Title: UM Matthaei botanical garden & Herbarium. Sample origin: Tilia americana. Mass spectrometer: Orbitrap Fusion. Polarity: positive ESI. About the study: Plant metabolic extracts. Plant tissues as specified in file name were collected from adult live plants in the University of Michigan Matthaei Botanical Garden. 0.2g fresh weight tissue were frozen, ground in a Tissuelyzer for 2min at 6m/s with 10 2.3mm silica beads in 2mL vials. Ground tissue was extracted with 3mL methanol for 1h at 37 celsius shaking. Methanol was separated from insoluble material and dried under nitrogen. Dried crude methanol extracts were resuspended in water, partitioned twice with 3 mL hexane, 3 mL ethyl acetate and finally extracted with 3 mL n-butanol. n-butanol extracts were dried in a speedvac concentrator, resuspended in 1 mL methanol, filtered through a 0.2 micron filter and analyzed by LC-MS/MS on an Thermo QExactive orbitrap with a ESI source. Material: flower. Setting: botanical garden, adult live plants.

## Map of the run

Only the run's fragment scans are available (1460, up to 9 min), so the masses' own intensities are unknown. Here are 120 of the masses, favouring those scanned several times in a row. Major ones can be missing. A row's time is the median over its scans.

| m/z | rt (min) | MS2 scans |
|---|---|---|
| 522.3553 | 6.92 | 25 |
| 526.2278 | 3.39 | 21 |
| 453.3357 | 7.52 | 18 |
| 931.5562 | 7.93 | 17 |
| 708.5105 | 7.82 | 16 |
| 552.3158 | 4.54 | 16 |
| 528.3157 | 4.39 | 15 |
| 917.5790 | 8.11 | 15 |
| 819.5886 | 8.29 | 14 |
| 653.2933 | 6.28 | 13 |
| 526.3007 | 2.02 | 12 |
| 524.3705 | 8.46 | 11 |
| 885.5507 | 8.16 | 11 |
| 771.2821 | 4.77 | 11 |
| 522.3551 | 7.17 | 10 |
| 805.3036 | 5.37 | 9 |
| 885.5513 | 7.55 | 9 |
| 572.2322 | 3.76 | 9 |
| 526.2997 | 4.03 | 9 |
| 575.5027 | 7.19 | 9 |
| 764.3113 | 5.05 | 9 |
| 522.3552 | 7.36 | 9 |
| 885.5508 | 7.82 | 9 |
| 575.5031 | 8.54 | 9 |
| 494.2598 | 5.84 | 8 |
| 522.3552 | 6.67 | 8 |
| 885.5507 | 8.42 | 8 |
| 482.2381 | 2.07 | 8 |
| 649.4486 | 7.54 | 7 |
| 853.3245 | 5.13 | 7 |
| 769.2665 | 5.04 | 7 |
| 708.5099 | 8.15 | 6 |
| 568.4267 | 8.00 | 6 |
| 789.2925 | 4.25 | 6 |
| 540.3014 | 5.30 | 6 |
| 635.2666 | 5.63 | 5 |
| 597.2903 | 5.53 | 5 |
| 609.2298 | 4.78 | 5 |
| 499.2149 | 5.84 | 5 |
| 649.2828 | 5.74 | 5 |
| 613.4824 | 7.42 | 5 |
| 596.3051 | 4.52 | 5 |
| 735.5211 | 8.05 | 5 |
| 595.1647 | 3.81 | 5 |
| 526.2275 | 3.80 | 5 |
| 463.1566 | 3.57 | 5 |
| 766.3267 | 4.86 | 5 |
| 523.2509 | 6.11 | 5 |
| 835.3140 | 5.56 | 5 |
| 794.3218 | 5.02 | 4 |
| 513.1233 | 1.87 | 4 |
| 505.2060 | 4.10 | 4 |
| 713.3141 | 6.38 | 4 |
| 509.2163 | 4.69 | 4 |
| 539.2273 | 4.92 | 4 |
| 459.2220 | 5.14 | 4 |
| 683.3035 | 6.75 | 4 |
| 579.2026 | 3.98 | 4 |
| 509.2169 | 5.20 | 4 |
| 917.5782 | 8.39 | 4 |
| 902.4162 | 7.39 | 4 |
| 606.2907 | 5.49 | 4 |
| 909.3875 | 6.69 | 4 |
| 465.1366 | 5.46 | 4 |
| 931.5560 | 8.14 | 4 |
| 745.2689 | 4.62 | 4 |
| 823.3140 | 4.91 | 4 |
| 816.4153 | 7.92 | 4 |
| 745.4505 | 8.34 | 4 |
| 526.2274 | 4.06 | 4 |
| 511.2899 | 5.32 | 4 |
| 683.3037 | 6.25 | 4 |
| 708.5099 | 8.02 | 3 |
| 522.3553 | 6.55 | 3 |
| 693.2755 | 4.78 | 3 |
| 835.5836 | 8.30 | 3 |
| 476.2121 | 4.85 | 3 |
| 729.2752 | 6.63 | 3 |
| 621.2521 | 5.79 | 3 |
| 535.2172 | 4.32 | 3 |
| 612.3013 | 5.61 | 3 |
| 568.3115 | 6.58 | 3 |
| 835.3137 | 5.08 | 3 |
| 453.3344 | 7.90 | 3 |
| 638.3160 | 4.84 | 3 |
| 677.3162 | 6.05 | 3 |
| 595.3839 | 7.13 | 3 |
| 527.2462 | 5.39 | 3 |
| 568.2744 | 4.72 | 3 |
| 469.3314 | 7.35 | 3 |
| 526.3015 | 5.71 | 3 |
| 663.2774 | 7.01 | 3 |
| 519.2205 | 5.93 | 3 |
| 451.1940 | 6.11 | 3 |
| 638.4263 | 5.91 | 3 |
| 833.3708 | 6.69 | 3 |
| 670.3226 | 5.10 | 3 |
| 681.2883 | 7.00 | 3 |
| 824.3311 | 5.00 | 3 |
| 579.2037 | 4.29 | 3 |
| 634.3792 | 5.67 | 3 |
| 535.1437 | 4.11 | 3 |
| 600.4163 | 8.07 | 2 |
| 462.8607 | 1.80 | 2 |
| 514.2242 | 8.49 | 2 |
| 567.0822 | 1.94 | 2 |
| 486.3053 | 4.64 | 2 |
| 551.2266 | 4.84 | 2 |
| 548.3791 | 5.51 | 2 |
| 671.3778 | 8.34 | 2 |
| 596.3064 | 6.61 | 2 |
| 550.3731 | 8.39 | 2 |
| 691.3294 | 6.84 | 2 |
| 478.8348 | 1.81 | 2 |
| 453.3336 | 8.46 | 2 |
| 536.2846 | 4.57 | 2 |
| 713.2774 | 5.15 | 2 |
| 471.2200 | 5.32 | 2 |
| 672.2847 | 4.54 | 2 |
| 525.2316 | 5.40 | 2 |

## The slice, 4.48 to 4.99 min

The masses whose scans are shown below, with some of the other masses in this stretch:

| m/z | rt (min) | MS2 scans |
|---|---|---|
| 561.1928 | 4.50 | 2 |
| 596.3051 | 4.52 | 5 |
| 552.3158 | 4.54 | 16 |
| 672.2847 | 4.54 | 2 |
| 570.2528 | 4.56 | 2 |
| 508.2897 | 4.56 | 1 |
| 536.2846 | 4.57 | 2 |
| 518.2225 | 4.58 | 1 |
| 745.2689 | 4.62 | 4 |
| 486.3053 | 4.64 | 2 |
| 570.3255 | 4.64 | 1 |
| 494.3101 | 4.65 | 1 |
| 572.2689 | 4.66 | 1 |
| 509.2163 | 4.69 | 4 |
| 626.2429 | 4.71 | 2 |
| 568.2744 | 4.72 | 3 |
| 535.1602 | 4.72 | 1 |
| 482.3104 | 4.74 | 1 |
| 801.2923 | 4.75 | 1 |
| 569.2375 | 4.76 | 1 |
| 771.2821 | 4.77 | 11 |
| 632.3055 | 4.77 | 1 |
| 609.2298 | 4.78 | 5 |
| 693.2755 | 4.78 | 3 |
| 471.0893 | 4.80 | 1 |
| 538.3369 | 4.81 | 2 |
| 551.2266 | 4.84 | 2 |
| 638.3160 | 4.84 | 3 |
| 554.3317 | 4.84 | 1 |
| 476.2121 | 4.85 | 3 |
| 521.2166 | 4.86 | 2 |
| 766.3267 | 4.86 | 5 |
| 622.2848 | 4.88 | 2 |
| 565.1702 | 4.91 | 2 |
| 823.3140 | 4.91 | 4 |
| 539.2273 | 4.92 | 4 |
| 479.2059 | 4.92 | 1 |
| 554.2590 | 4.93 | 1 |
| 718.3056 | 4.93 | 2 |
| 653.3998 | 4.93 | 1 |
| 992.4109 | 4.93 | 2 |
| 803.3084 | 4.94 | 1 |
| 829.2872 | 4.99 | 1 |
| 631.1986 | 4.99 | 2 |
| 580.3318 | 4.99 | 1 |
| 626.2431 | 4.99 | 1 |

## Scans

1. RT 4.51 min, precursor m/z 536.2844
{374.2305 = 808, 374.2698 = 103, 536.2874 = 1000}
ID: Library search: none. Formula candidates: C28H42NO9+, score 0.56. Precursor loses C6H10O5 to 374.2305.

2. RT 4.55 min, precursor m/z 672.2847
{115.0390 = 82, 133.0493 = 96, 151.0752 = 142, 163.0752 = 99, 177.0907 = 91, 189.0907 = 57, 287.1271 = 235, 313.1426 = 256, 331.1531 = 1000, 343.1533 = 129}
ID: [M+NH4]+ of C31H42O15; a weak lead is COc1cc(C2Oc3c(OC)cc(CCCO)cc3C2COC2OC(COC3OCC(O)(CO)C3O)C(O)C(O)C2O)ccc1O or something close to it. Estimated probability 0.52.
Annotated peaks:
115.0390: C5H7O3+
133.0493: C5H9O4+
151.0752: C9H11O2+
163.0752: C10H11O2+
177.0907: C11H13O2+
189.0907: C12H13O2+
287.1271: C17H19O4+
313.1426: C19H21O4+
331.1531: C19H23O5+
343.1533: C20H23O5+
Possible structures for C31H42O15 [M+NH4]+ (probability):
COc1cc(C2Oc3c(OC)cc(CCCO)cc3C2COC2OC(COC3OCC(O)(CO)C3O)C(O)C(O)C2O)ccc1O, p=0.14
COc1cc(C2Oc3c(OC)cc(CCCO)cc3C2CO)ccc1OC1OC(COC2OCC(O)(CO)C2O)C(O)C(O)C1O, p=0.04
not listed, p=0.82

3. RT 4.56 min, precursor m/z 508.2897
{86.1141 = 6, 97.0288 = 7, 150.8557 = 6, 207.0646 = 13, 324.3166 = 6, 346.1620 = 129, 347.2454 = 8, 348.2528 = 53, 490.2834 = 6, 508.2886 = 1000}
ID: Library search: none. Formula candidates: C27H42NO8+, score 0.53. Assuming C27H42NO8+: assigned product ions: 348.2528 C21H34NO3+, 207.0646 C11H11O4+, 97.0288 C5H5O2+.

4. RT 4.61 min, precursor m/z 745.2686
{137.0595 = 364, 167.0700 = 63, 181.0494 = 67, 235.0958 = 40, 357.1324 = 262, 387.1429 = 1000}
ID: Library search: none. Formula candidates: C37H45O16+, score 0.68; C35H46NaO16+, score 0.09. If right, neutral C37H44O16, [M+H]+. Assuming C37H45O16+: assigned ions: 387.1429 C21H23O7+, 357.1324 C20H21O6+, 181.0494 C9H9O4+, 167.0700 C9H11O3+, 137.0595 C8H9O2+.

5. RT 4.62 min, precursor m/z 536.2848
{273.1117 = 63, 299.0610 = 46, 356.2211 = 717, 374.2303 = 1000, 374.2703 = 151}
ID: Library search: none. Formula candidates: C28H42NO9+, score 0.71. Assuming C28H42NO9+: fragment formulas: 374.2703 C23H36NO3+, 356.2211 C22H30NO3+, 273.1117 C16H17O4+. Precursor loses C6H12O6 to 356.2211.

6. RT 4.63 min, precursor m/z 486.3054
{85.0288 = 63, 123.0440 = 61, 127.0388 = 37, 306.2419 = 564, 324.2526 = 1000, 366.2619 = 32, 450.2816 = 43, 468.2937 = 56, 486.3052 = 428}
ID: C25H44NO8+; most likely C25H43NO8 as [M+H]+. No structure assigned. Estimated probability 0.99.
Annotated peaks:
85.0288: C4H5O2+
123.0440: C7H7O2+
306.2419: C19H32NO2+ loss of C6H12O6
324.2526: C19H34NO3+ loss of C6H10O5
468.2937: C25H42NO7+ loss of H2O
486.3052: precursor

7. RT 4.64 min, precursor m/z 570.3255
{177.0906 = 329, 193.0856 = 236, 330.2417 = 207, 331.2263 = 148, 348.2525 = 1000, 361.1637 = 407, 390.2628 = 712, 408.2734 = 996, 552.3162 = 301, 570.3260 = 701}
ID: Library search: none. No formula scored well. Precursor loses H2O to 552.3162, C6H10O5 to 408.2734, C6H12O6 to 390.2628.

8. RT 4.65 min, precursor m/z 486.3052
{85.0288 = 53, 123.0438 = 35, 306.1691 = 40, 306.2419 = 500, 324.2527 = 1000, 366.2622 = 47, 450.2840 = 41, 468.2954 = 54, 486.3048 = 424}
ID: C25H44NO8+; most likely C25H43NO8 as [M+H]+. No structure assigned. Estimated probability 0.99.
Annotated peaks:
85.0288: C4H5O2+
306.2419: C19H32NO2+ loss of C6H12O6
324.2527: C19H34NO3+ loss of C6H10O5
450.2840: C25H40NO6+ loss of 2 H2O
468.2954: C25H42NO7+ loss of H2O
486.3048: precursor

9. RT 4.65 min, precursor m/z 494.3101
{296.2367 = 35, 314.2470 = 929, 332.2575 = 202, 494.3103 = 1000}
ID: Tentative composition C27H44NO7+. Estimated probability 0.70.
Annotated peaks:
314.2470: C21H32NO+ loss of C6H12O6
332.2575: C21H34NO2+ loss of C6H10O5
494.3103: precursor

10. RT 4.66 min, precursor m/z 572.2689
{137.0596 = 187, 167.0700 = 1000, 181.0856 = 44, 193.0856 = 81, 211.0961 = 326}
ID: C27H42NO12+; most likely C27H38O12 as [M+NH4]+. No structure assigned. Estimated probability 0.99.
Annotated peaks:
137.0596: C8H9O2+
167.0700: C9H11O3+
181.0856: C10H13O3+
193.0856: C11H13O3+
211.0961: C11H15O4+

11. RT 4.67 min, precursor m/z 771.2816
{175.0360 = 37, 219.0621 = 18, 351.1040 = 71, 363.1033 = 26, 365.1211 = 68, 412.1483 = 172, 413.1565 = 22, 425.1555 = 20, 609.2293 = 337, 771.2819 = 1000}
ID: C37H48NaO16+; most likely C37H48O16 as [M+Na]+. No structure assigned. Estimated probability 0.97.
Annotated peaks:
175.0360: C8H8NaO3+
219.0621: C10H12NaO4+
351.1040: C15H20NaO8+
363.1033: C25H15O3+
365.1211: C16H22NaO8+
413.1565: C21H26NaO7+
425.1555: C22H26NaO7+
609.2293: C31H38NaO11+ loss of C6H10O5
771.2819: precursor
Possible structures for C37H48O16 [M+Na]+ (probability):
COc1cc(C(O)C(CO)Oc2c(OC)cc(C3Oc4c(OC)cc(CCCO)cc4C3CO)cc2OC)ccc1OC1OC(CO)C(O)C(O)C1O (in silico), p=0.13
COc1cc(CC2COC(c3cc(OC)c(OC(CO)C(O)c4ccc(OC5OC(CO)C(O)C(O)C5O)c(OC)c4)c(OC)c3)C2CO)ccc1O (in silico), p=0.07
not listed, p=0.80

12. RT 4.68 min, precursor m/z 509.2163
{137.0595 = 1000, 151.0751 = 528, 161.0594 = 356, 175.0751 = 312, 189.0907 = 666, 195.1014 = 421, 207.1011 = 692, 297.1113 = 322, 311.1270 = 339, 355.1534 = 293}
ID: C29H33O8+; most likely C29H32O8 as [M+H]+. No structure assigned. Estimated probability 0.85.
Annotated peaks:
137.0595: C8H9O2+
151.0751: C9H11O2+
161.0594: C10H9O2+
175.0751: C11H11O2+
189.0907: C12H13O2+
195.1014: C11H15O3+
207.1011: C12H15O3+
297.1113: C18H17O4+
311.1270: C19H19O4+ loss of C10H14O4
355.1534: C21H23O5+ loss of C8H10O3

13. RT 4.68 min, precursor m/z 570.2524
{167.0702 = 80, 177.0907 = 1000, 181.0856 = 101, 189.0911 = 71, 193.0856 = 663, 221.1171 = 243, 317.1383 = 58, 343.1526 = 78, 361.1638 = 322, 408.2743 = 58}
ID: [M+NH4]+ of C27H36O12; a weak lead is COc1cc(C2Oc3c(OC)cc(CCCO)cc3C2COC2OC(CO)C(O)C(O)C2O)cc(OC)c1O or something close to it. Estimated probability 0.52.
Annotated peaks:
167.0702: C9H11O3+
177.0907: C11H13O2+
181.0856: C10H13O3+
189.0911: C12H13O2+
193.0856: C11H13O3+
221.1171: C13H17O3+
317.1383: C18H21O5+
343.1526: C20H23O5+
361.1638: C20H25O6+
408.2743: C23H38NO5+ loss of C4H2O7
Possible structures for C27H36O12 [M+NH4]+ (probability):
COc1cc(C2Oc3c(OC)cc(CCCO)cc3C2COC2OC(CO)C(O)C(O)C2O)cc(OC)c1O, p=0.25
not listed, p=0.75

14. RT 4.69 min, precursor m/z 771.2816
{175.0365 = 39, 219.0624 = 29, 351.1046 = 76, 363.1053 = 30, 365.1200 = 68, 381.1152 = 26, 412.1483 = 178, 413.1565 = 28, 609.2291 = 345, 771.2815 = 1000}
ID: C37H48NaO16+; most likely C37H48O16 as [M+Na]+. No structure assigned. Estimated probability 0.98.
Annotated peaks:
175.0365: C8H8NaO3+
219.0624: C10H12NaO4+
351.1046: C15H20NaO8+
363.1053: C16H20NaO8+
365.1200: C16H22NaO8+
381.1152: C16H22NaO9+
413.1565: C21H26NaO7+
609.2291: C31H38NaO11+ loss of C6H10O5
771.2815: precursor
Possible structures for C37H48O16 [M+Na]+ (probability):
COc1cc(C(O)C(CO)Oc2c(OC)cc(C3Oc4c(OC)cc(CCCO)cc4C3CO)cc2OC)ccc1OC1OC(CO)C(O)C(O)C1O (in silico), p=0.13
COc1cc(CC2COC(c3cc(OC)c(OC(CO)C(O)c4ccc(OC5OC(CO)C(O)C(O)C5O)c(OC)c4)c(OC)c3)C2CO)ccc1O (in silico), p=0.07
not listed, p=0.80

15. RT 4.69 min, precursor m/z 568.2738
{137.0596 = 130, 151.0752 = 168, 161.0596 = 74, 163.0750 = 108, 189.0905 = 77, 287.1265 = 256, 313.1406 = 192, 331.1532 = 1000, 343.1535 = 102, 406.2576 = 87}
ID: C28H42NO11+; most likely C28H38O11 as [M+NH4]+. No structure assigned. Estimated probability 0.87.
Annotated peaks:
137.0596: C8H9O2+
151.0752: C9H11O2+
161.0596: C10H9O2+
163.0750: C10H11O2+
189.0905: C12H13O2+
331.1532: C19H23O5+
343.1535: C20H23O5+
406.2576: C23H36NO5+ loss of C5H6O6

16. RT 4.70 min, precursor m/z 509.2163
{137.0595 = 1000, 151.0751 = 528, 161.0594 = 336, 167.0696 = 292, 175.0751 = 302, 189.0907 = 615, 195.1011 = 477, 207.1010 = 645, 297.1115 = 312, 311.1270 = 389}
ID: C29H33O8+; most likely C29H32O8 as [M+H]+. No structure assigned. Estimated probability 0.85.
Annotated peaks:
137.0595: C8H9O2+
151.0751: C9H11O2+
161.0594: C10H9O2+
167.0696: C9H11O3+
175.0751: C11H11O2+
189.0907: C12H13O2+
195.1011: C11H15O3+
207.1010: C12H15O3+
297.1115: C18H17O4+
311.1270: C19H19O4+ loss of C10H14O4

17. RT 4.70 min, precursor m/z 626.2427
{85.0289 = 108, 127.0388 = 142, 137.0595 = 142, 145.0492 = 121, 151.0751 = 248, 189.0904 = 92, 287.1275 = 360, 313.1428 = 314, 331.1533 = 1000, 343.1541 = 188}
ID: C29H40NO14+; most likely C29H36O14 as [M+NH4]+. No structure assigned. Estimated probability 0.95.
Annotated peaks:
85.0289: C4H5O2+
127.0388: C6H7O3+
137.0595: C8H9O2+
145.0492: C6H9O4+
151.0751: C9H11O2+
189.0904: C12H13O2+
287.1275: C17H19O4+
313.1428: C19H21O4+
331.1533: C19H23O5+
343.1541: C20H23O5+
Possible structures for C29H36O14 [M+NH4]+ (probability):
COc1cc(C2Oc3c(OC)cc(CCCO)cc3C2COC2OC(COC(=O)CC(=O)O)C(O)C(O)C2O)ccc1O (in silico), p=0.21
not listed, p=0.79

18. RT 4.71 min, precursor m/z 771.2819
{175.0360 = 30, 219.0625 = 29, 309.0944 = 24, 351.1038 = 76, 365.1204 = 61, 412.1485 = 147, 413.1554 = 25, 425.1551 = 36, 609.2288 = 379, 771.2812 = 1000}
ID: C37H48NaO16+; most likely C37H48O16 as [M+Na]+. No structure assigned. Estimated probability 0.98.
Annotated peaks:
175.0360: C8H8NaO3+
219.0625: C10H12NaO4+
309.0944: C13H18NaO7+
365.1204: C16H22NaO8+
412.1485: C21H25NaO7+•
609.2288: C31H38NaO11+ loss of C6H10O5
771.2812: precursor
Possible structures for C37H48O16 [M+Na]+ (probability):
COc1cc(C(O)C(CO)Oc2c(OC)cc(C3Oc4c(OC)cc(CCCO)cc4C3CO)cc2OC)ccc1OC1OC(CO)C(O)C(O)C1O (in silico), p=0.13
COc1cc(CC2COC(c3cc(OC)c(OC(CO)C(O)c4ccc(OC5OC(CO)C(O)C(O)C5O)c(OC)c4)c(OC)c3)C2CO)ccc1O (in silico), p=0.07
not listed, p=0.80

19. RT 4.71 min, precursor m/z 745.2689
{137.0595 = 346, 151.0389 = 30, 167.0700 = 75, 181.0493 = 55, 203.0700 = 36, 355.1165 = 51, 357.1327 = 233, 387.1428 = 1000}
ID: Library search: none. Formula candidates: C37H45O16+, score 0.74. If right, neutral C37H44O16, [M+H]+. Assuming C37H45O16+: assigned ions: 387.1428 C21H23O7+, 357.1327 C20H21O6+, 355.1165 C20H19O6+, 181.0493 C9H9O4+, 167.0700 C9H11O3+, 137.0595 C8H9O2+.

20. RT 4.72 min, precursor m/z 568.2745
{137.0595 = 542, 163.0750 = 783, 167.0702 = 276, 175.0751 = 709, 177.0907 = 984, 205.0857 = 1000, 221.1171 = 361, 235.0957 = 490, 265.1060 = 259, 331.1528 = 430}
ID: C28H42NO11+; most likely C28H38O11 as [M+NH4]+. No structure assigned. Estimated probability 0.99.
Annotated peaks:
137.0595: C8H9O2+
163.0750: C10H11O2+
167.0702: C9H11O3+
175.0751: C11H11O2+
177.0907: C11H13O2+
205.0857: C12H13O3+
221.1171: C13H17O3+
235.0957: C13H15O4+
265.1060: C14H17O5+
331.1528: C19H23O5+

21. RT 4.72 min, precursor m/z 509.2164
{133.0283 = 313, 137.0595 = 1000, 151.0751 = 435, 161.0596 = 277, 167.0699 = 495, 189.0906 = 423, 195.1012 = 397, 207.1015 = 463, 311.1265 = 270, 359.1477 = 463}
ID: C29H33O8+; most likely C29H32O8 as [M+H]+. No structure assigned. Estimated probability 0.82.
Annotated peaks:
133.0283: C8H5O2+
137.0595: C8H9O2+
151.0751: C9H11O2+
161.0596: C10H9O2+
167.0699: C9H11O3+
189.0906: C12H13O2+
195.1012: C11H15O3+
207.1015: C12H15O3+
311.1265: C19H19O4+ loss of C10H14O4
359.1477: C20H23O6+ loss of C9H10O2

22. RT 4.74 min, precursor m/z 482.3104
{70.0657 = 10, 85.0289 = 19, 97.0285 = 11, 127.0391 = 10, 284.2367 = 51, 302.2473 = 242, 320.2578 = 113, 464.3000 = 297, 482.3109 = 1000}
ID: Level 4: C26H43NO7 | [M+H]+.
Annotated peaks:
85.0289: C4H5O2+
284.2367: C20H30N+ loss of C6H14O7
302.2473: C20H32NO+ loss of C6H12O6
320.2578: C20H34NO2+ loss of C6H10O5
464.3000: C26H42NO6+ loss of H2O
482.3109: precursor

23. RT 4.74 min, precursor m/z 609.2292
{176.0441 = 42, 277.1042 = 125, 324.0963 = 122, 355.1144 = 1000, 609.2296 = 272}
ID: C31H38NaO11+; most likely C31H38O11 as [M+Na]+. No structure assigned. Estimated probability 0.97.
Annotated peaks:
277.1042: C13H18NaO5+
324.0963: C17H17NaO5+•
355.1144: C18H20NaO6+
609.2296: precursor

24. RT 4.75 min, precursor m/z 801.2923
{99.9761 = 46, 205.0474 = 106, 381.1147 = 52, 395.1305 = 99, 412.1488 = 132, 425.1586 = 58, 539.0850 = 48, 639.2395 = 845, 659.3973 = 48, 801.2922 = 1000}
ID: C38H50NaO17+; most likely C38H50O17 as [M+Na]+. No structure assigned. Estimated probability 0.97.
Annotated peaks:
205.0474: C9H10NaO4+
381.1147: C16H22NaO9+
395.1305: C17H24NaO9+
412.1488: C21H25NaO7+•
639.2395: C32H40NaO12+ loss of C6H10O5
801.2922: precursor
Possible structures for C38H50O17 [M+Na]+ (probability):
COc1cc(C2Oc3c(OC)cc(CCCO)cc3C2CO)cc(OC)c1OC(CO)C(O)c1cc(OC)c(OC2OC(CO)C(O)C(O)C2O)c(OC)c1 (in silico), p=0.14
not listed, p=0.86

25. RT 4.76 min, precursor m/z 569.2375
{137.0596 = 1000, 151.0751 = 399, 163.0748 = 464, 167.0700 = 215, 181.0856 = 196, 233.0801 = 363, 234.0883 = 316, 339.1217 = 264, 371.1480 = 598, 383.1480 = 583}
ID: Composition C31H37O10+; not identified further. Estimated probability 0.98.
Annotated peaks:
137.0596: C8H9O2+
151.0751: C9H11O2+
163.0748: C10H11O2+
167.0700: C9H11O3+
181.0856: C10H13O3+
233.0801: C13H13O4+
234.0883: C13H14O4+•
339.1217: C20H19O5+
371.1480: C21H23O6+ loss of C10H14O4
383.1480: C22H23O6+ loss of C9H14O4

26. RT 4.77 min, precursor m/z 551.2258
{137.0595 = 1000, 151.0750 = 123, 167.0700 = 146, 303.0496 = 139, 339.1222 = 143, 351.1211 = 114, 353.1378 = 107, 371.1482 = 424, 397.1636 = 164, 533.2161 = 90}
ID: Composition C31H35O9+; not identified further. Estimated probability 0.97.
Annotated peaks:
137.0595: C8H9O2+
151.0750: C9H11O2+
167.0700: C9H11O3+
303.0496: C15H11O7+
339.1222: C20H19O5+
353.1378: C21H21O5+ loss of C10H14O4
371.1482: C21H23O6+ loss of C10H12O3
397.1636: C23H25O6+ loss of C8H10O3
533.2161: C31H33O8+ loss of H2O

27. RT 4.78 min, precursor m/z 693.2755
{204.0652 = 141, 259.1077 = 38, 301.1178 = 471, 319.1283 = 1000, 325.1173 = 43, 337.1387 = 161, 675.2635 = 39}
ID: C35H41N4O11+; most likely C35H40N4O11 as [M+H]+. No structure assigned. Estimated probability 0.74.
Annotated peaks:
204.0652: C11H10NO3+
301.1178: C16H17N2O4+
319.1283: C16H19N2O5+
325.1173: C18H17N2O4+
337.1387: C16H21N2O6+
Possible structures for C35H40N4O11 [M+H]+ (probability):
COC(=O)C1C(=O)c2c([nH]c(Cc3[nH]c(C=O)c(C)c3CCO)c2C)C1c1[nH]c(C=C2NC(=O)C(C(O)CO)=C2CO)c(C)c1CCC(=O)O (in silico), p=0.11
not listed, p=0.89

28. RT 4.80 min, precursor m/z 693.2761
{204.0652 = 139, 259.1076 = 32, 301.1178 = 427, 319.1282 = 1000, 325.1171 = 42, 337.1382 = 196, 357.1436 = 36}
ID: Tentative composition C35H41N4O11+. Estimated probability 0.74. Class: Tetrapyrroles and derivatives.
Annotated peaks:
204.0652: C11H10NO3+
301.1178: C16H17N2O4+
319.1282: C16H19N2O5+
325.1171: C18H17N2O4+
337.1382: C16H21N2O6+

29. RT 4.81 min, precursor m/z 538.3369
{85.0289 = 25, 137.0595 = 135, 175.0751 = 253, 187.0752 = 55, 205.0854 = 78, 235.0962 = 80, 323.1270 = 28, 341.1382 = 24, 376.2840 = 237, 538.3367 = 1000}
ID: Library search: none. No formula scored well. Precursor loses C6H10O5 to 376.2840. Fragments with one fitting formula: 85.0289 C4H5O2+.

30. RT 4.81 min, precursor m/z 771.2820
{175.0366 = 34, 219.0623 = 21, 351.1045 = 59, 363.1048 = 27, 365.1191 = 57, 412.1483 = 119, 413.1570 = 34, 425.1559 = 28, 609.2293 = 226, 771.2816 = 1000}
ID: C37H48NaO16+; most likely C37H48O16 as [M+Na]+. No structure assigned. Estimated probability 0.97.
Annotated peaks:
175.0366: C8H8NaO3+
219.0623: C10H12NaO4+
351.1045: C15H20NaO8+
363.1048: C16H20NaO8+
413.1570: C21H26NaO7+
425.1559: C22H26NaO7+
609.2293: C31H38NaO11+ loss of C6H10O5
771.2816: precursor
Possible structures for C37H48O16 [M+Na]+ (probability):
COc1cc(C(O)C(CO)Oc2c(OC)cc(C3Oc4c(OC)cc(CCCO)cc4C3CO)cc2OC)ccc1OC1OC(CO)C(O)C(O)C1O (in silico), p=0.13
COc1cc(CC2COC(c3cc(OC)c(OC(CO)C(O)c4ccc(OC5OC(CO)C(O)C(O)C5O)c(OC)c4)c(OC)c3)C2CO)ccc1O (in silico), p=0.07
not listed, p=0.80

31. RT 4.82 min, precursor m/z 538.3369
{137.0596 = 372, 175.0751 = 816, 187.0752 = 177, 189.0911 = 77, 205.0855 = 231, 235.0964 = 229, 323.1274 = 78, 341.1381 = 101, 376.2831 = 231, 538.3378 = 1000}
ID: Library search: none. No formula scored well. Precursor loses C6H10O5 to 376.2831.

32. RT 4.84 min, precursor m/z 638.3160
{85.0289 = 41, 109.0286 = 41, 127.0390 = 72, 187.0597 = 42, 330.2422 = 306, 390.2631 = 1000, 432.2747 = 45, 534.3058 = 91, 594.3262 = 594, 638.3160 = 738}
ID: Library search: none. Formula candidates: C32H48NO12+, score 0.46. Precursor loses CO2 to 594.3262.

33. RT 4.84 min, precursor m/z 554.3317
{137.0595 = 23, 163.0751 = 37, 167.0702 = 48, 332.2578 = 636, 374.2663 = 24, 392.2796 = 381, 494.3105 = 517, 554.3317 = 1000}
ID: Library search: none. No formula scored well. Precursor loses C2H4O2 to 494.3105, C6H10O5 to 392.2796.

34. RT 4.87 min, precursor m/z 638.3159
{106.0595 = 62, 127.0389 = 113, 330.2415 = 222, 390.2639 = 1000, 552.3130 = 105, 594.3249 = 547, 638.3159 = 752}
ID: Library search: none. Formula candidates: C32H48NO12+, score 0.34. Precursor loses CO2 to 594.3249.

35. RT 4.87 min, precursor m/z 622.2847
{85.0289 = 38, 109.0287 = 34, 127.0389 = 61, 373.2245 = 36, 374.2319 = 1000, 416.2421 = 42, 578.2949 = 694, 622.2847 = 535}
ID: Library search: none. Formula candidates: C31H44NO12+, score 0.34. Precursor loses CO2 to 578.2949.

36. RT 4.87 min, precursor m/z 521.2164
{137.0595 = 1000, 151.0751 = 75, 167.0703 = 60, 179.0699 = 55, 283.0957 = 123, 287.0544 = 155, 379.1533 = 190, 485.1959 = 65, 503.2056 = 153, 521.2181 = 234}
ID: Composition C30H33O8+; not identified further. Estimated probability 0.98.
Annotated peaks:
137.0595: C8H9O2+
151.0751: C9H11O2+
167.0703: C9H11O3+
179.0699: C10H11O3+
283.0957: C17H15O4+
287.0544: C15H11O6+
379.1533: C23H23O5+ loss of C7H10O3
485.1959: C30H29O6+ loss of 2 H2O
503.2056: C30H31O7+ loss of H2O
521.2181: precursor

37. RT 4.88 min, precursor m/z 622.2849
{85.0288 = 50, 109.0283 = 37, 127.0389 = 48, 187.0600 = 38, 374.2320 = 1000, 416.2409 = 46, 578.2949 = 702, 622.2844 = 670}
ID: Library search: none. Formula candidates: C31H44NO12+, score 0.36; C24H49NO15P+, score 0.10. Precursor loses CO2 to 578.2949.

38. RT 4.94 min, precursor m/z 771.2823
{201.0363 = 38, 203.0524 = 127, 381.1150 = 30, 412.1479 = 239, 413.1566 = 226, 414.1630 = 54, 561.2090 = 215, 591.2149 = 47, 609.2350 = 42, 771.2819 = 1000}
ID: C37H48NaO16+; most likely C37H48O16 as [M+Na]+. No structure assigned. Estimated probability 0.96.
Annotated peaks:
201.0363: C6H10NaO6+
203.0524: C6H12NaO6+
381.1150: C16H22NaO9+
413.1566: C21H26NaO7+
414.1630: C30H22O2+•
561.2090: C30H34NaO9+
771.2819: precursor
Possible structures for C37H48O16 [M+Na]+ (probability):
COc1cc(C(OC2OC(CO)C(O)C(O)C2O)C(CO)Oc2c(OC)cc(C3Oc4c(OC)cc(CCCO)cc4C3CO)cc2OC)ccc1O (in silico), p=0.11
COc1cc(C(O)C(COC2OC(CO)C(O)C(O)C2O)Oc2c(OC)cc(C3Oc4c(OC)cc(CCCO)cc4C3CO)cc2OC)ccc1O (in silico), p=0.04
COc1cc(CC2COC(c3cc(OC)c(OC(CO)C(OC4OC(CO)C(O)C(O)C4O)c4ccc(O)c(OC)c4)c(OC)c3)C2CO)ccc1O (in silico), p=0.03
not listed, p=0.82

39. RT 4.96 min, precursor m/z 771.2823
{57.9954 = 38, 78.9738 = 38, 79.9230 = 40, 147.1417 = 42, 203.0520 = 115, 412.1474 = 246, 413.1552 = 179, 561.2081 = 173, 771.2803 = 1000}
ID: C37H48NaO16+; most likely C37H48O16 as [M+Na]+. No structure assigned. Estimated probability 0.96.
Annotated peaks:
203.0520: C6H12NaO6+
412.1474: C30H20O2+•
413.1552: C30H21O2+
561.2081: C30H34NaO9+
771.2803: precursor
Possible structures for C37H48O16 [M+Na]+ (probability):
COc1cc(C(OC2OC(CO)C(O)C(O)C2O)C(CO)Oc2c(OC)cc(C3Oc4c(OC)cc(CCCO)cc4C3CO)cc2OC)ccc1O (in silico), p=0.11
COc1cc(C(O)C(COC2OC(CO)C(O)C(O)C2O)Oc2c(OC)cc(C3Oc4c(OC)cc(CCCO)cc4C3CO)cc2OC)ccc1O (in silico), p=0.04
COc1cc(CC2COC(c3cc(OC)c(OC(CO)C(OC4OC(CO)C(O)C(O)C4O)c4ccc(O)c(OC)c4)c(OC)c3)C2CO)ccc1O (in silico), p=0.03
not listed, p=0.82

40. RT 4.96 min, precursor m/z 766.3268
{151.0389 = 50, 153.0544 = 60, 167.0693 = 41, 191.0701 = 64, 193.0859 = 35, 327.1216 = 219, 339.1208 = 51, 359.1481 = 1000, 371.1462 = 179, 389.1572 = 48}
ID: C37H52NO16+; most likely C37H48O16 as [M+NH4]+. No structure assigned. Estimated probability 0.97.
Annotated peaks:
151.0389: C8H7O3+
153.0544: C8H9O3+
191.0701: C11H11O3+
327.1216: C19H19O5+
359.1481: C20H23O6+

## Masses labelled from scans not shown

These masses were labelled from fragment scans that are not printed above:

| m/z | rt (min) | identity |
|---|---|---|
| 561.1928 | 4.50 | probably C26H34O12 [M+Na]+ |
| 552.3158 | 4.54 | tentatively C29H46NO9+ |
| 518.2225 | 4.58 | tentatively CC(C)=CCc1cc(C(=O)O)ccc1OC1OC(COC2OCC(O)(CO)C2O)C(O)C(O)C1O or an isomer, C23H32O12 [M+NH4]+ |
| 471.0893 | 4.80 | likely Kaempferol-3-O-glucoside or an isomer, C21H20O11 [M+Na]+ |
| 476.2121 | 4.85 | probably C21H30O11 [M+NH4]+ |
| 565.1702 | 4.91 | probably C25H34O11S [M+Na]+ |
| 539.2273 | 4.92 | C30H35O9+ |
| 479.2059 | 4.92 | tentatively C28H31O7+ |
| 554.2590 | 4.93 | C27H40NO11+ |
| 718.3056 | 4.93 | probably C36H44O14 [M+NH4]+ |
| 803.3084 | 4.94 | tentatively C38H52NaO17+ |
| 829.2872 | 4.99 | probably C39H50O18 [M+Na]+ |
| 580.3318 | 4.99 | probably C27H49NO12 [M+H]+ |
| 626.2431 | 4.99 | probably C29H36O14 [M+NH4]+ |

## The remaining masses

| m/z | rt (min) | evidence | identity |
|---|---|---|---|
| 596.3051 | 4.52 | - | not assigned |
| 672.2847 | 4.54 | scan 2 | tentatively COc1cc(C2Oc3c(OC)cc(CCCO)cc3C2COC2OC(COC3OCC(O)(CO)C3O)C(O)C(O)C2O)ccc1O or an isomer, C31H42O15 [M+NH4]+ |
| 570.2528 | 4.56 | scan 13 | tentatively COc1cc(C2Oc3c(OC)cc(CCCO)cc3C2COC2OC(CO)C(O)C(O)C2O)cc(OC)c1O or an isomer, C27H36O12 [M+NH4]+ |
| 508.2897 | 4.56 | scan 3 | not assigned |
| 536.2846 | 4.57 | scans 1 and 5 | not assigned |
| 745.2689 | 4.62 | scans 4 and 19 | not assigned |
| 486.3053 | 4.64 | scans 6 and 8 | probably C25H43NO8 [M+H]+ |
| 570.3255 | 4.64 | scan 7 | not assigned |
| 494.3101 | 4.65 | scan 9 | tentatively C27H44NO7+ |
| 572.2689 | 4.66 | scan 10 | probably C27H38O12 [M+NH4]+ |
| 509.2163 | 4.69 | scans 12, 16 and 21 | probably C29H32O8 [M+H]+ |
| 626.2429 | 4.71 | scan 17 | probably C29H36O14 [M+NH4]+ |
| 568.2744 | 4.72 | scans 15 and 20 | probably C28H38O11 [M+NH4]+ |
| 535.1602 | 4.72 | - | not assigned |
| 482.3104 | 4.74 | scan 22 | probably C26H43NO7 [M+H]+ |
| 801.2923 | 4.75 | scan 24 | probably C38H50O17 [M+Na]+ |
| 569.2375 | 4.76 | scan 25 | C31H37O10+ |
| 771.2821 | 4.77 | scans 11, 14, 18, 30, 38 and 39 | probably C37H48O16 [M+Na]+ |
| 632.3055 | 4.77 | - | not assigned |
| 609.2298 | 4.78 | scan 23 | probably C31H38O11 [M+Na]+ |
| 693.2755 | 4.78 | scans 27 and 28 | probably C35H40N4O11 [M+H]+ |
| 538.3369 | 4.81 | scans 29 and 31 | not assigned |
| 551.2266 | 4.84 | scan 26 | C31H35O9+ |
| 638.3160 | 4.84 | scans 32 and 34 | not assigned |
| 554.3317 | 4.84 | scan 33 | not assigned |
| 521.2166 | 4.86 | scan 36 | C30H33O8+ |
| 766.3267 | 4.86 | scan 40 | probably C37H48O16 [M+NH4]+ |
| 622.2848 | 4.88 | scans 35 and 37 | not assigned |
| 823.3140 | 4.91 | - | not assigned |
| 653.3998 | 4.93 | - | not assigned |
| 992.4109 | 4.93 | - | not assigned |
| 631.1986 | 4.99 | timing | probably [M+Na]+ of the molecule that gives 626.2431 (C29H36O14) |

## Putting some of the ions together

- At 4.99 min, 2 masses probably come from one molecule, C29H36O14: 626.2431 [M+NH4]+ and 631.1986 [M+Na]+.